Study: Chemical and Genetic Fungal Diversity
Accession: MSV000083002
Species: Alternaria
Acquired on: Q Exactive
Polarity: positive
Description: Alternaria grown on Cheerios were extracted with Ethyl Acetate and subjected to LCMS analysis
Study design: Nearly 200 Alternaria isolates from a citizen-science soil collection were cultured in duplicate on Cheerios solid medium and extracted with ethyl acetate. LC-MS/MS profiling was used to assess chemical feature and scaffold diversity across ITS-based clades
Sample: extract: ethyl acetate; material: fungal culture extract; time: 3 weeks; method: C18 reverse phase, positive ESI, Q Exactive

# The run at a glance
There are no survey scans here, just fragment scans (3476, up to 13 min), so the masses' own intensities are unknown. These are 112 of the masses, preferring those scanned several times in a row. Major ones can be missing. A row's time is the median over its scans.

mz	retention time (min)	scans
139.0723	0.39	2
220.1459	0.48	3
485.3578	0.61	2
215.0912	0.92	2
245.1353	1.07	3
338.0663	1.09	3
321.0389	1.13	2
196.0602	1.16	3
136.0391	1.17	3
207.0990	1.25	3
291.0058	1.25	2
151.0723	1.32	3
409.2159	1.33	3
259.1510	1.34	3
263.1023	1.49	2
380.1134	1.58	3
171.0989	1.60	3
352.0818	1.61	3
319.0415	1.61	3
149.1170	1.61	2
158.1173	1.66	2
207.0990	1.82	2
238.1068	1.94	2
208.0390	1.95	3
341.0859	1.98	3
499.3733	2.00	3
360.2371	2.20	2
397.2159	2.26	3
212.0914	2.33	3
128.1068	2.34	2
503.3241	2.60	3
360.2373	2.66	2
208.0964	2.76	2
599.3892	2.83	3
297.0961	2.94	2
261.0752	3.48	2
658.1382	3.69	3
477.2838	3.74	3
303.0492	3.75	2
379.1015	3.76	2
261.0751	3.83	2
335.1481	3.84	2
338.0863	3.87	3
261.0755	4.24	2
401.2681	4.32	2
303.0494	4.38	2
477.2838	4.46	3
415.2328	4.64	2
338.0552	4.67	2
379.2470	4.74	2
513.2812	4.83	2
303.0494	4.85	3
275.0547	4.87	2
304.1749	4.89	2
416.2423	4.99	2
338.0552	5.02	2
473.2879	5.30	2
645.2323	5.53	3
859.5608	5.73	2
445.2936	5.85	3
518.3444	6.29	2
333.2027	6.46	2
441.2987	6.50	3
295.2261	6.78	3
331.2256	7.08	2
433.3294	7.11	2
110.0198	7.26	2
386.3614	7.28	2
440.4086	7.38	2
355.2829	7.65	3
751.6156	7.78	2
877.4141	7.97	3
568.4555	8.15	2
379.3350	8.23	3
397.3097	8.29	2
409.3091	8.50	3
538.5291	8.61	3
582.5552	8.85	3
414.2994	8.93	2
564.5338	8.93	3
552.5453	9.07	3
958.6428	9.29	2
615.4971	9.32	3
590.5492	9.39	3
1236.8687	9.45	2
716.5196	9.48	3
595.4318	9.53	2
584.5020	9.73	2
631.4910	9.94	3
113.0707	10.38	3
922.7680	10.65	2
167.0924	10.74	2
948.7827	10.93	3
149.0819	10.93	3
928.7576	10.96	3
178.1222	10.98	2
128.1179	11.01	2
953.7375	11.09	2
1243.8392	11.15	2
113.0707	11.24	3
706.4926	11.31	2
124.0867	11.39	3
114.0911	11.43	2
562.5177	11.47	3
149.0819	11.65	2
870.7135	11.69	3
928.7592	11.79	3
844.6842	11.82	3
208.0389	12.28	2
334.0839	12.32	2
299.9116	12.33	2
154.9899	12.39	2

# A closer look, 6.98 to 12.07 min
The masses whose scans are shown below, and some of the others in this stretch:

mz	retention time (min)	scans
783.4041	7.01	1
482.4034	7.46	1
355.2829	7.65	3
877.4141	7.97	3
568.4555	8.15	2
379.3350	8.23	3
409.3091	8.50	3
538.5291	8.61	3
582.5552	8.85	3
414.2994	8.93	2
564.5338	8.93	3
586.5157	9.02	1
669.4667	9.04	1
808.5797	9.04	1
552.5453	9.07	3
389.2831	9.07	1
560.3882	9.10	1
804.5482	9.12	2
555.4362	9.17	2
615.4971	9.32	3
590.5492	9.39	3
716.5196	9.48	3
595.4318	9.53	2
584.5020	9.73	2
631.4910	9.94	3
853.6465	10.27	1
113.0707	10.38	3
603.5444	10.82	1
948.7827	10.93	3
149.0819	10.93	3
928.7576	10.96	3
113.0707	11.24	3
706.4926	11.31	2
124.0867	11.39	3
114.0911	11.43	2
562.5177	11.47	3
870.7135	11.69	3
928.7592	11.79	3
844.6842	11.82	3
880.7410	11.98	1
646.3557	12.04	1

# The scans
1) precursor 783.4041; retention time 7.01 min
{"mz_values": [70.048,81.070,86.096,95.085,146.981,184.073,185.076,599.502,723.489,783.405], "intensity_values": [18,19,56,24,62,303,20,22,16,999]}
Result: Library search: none. Formula: undetermined. Small ions: 95.085 C7H11+, 86.096 C5H12N+, 81.070 C6H9+.

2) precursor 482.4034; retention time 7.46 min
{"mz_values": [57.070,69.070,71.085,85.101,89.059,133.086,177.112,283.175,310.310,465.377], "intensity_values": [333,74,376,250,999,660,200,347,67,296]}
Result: Ion formula probably C25H56NO7+. A better scan would help confirm this.
Chance of each structure for C25H52O7 [M+NH4]+: CCCCCCCCCCCCCOCCOCCOCCOCCOCCOCCO 0.22; CC(C)CCCCCCCCCCOCCOCCOCCOCCOCCOCCO 0.07; other 0.71
Peak formulas, by exact mass: 465.377: C25H53O7+; 283.175: C12H27O7+; 85.101: C6H13+; 71.085: C5H11+; 69.070: C5H9+; 57.070: C4H9+

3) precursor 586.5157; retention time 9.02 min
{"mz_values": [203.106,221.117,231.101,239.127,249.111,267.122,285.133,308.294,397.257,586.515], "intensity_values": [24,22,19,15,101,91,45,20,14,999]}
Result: Ion formula probably C38H68NO3+. A better scan would help confirm this.

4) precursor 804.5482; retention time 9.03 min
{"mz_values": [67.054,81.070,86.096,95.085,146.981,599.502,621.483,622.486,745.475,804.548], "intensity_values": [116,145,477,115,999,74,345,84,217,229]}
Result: A weak lead: PC 36:4, C44H80NO8P, [M+Na]+.
Peak formulas, by exact mass: 804.548: C44H80NNaO8P+ precursor; 745.475: C41H71NaO8P+; 146.981: C2H5NaO4P+; 95.085: C7H11+; 86.096: C5H12N+; 81.070: C6H9+; 67.054: C5H7+

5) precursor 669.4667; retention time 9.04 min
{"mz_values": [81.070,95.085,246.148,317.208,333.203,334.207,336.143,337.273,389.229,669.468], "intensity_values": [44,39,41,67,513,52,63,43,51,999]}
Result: Ion formula probably C39H66NaO7+. A better scan would help confirm this.
Peak formulas, by exact mass: 669.468: C39H66NaO7+ precursor; 389.229: C21H34NaO5+; 337.273: C21H37O3+; 333.203: C18H30NaO4+; 317.208: C18H30NaO3+; 95.085: C7H11+; 81.070: C6H9+

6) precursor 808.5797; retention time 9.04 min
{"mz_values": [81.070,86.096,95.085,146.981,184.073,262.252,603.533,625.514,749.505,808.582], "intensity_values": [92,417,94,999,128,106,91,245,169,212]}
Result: C44H84NNaO8P+; most likely C44H84NO8P as [M+Na]+. No structure assigned. Class: Glycerophospholipids.
Peak formulas, by exact mass: 808.582: C44H84NNaO8P+ precursor; 262.252: C18H32N+; 146.981: C2H5NaO4P+; 95.085: C7H11+; 86.096: C5H12N+; 81.070: C6H9+

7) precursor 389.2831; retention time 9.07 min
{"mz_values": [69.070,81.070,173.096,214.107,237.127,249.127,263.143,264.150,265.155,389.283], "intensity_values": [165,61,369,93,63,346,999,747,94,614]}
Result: Ion formula probably C28H37O+. Another ion of the same compound would help confirm this.
Peak formulas, by exact mass: 389.283: C28H37O+ precursor; 264.150: C19H20O+•; 263.143: C19H19O+; 249.127: C18H17O+; 237.127: C17H17O+; 173.096: C12H13O+; 81.070: C6H9+; 69.070: C5H9+

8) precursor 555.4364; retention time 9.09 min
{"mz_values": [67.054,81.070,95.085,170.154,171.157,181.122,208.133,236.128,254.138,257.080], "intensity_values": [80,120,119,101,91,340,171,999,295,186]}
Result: Ion formula probably C34H60NaO4+. Another ion of the same compound would help confirm this. Some main peaks are unassigned, so the spectrum may be mixed.

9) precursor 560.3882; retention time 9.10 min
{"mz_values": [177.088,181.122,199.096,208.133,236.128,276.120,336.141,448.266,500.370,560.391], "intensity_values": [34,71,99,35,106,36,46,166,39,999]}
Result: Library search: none. Formula: undetermined.

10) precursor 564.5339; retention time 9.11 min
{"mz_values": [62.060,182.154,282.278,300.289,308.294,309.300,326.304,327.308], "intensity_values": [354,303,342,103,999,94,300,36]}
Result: C36H70NO3+; most likely C36H69NO3 as [M+H]+. No structure assigned. Class: Fatty Acyls. A better scan would help confirm this.
Chance of each structure for C36H69NO3 [M+H]+: N-hexadecanoyl-N-(2-hydroxyethyl)octadec-9-enamide, CCCCCCCCC=CCCCCCCCC(=O)N(CCO)C(=O)CCCCCCCCCCCCCCC 0.17; CCCCCCCCC=CCCCCCCCC(=O)NCCOC(=O)CCCCCCCCCCCCCCC (in silico) 0.09; CCCCCCCCC=CCCCCCCCC(=O)OCCNC(=O)CCCCCCCCCCCCCCC (in silico) 0.06; other 0.68
Peak formulas, by exact mass: 326.304: C20H40NO2+; 308.294: C20H38NO+; 300.289: C18H38NO2+; 282.278: C18H36NO+; 182.154: C11H20NO+; 62.060: C2H8NO+

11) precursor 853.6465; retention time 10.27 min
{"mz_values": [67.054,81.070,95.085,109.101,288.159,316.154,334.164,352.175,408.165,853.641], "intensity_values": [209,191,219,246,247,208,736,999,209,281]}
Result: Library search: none. Formula: undetermined. Small ions: 109.101 C8H13+, 95.085 C7H11+, 81.070 C6H9+, 67.054 C5H7+.

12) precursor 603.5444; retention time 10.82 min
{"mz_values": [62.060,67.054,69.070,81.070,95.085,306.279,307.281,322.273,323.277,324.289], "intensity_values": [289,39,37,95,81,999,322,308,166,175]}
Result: Ion formula probably C38H71N2O3+. Another ion of the same compound would help confirm this.
Peak formulas, by exact mass: 324.289: C20H38NO2+; 322.273: C20H36NO2+; 306.279: C20H36NO+; 95.085: C7H11+; 81.070: C6H9+; 62.060: C2H8NO+

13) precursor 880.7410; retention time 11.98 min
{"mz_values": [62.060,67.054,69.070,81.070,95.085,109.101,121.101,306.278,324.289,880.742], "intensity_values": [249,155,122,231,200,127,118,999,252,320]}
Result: The ion is C57H99O6+. What was isolated is the M+1 isotope of that ion.

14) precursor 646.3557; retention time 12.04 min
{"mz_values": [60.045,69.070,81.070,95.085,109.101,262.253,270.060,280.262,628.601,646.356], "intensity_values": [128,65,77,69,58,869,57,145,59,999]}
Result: Ion formula probably C31H53KN5O7+. Another ion of the same compound would help confirm this.
Peak formulas, by exact mass: 646.356: C31H53KN5O7+ precursor; 280.262: C18H34NO+; 262.253: C18H32N+; 109.101: C8H13+; 95.085: C7H11+; 81.070: C6H9+; 69.070: C5H9+; 60.045: C2H6NO+

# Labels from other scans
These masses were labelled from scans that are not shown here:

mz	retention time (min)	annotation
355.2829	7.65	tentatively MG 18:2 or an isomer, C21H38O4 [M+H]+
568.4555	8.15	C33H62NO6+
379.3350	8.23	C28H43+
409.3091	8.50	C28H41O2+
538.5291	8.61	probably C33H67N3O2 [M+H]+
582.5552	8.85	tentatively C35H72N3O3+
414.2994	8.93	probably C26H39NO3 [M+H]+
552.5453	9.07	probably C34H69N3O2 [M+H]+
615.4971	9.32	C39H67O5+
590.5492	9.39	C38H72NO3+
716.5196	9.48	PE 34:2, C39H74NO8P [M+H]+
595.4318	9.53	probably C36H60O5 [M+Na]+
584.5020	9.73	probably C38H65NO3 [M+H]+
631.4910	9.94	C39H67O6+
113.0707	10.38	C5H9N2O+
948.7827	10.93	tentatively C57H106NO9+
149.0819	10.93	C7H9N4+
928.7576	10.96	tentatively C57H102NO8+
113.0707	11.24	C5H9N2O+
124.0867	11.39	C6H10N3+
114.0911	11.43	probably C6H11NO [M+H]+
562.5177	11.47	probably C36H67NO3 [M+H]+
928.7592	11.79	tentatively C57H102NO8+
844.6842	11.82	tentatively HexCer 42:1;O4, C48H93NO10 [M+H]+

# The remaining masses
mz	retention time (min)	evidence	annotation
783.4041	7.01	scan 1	unknown
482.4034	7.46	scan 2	tentatively C25H56NO7+
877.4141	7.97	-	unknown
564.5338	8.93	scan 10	probably C36H69NO3 [M+H]+
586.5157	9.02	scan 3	tentatively C38H68NO3+
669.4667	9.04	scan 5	tentatively C39H66NaO7+
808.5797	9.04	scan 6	probably C44H84NO8P [M+Na]+
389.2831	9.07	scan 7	tentatively C28H37O+
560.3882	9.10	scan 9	unknown
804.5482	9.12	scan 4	tentatively PC 36:4, C44H80NO8P [M+Na]+
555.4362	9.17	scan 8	tentatively C34H60NaO4+ (the spectrum may be mixed)
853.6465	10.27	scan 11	unknown
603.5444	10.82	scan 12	tentatively C38H71N2O3+
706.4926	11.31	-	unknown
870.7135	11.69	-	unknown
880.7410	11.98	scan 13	perhaps an isotope peak of C57H99O6+
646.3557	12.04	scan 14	tentatively C31H53KN5O7+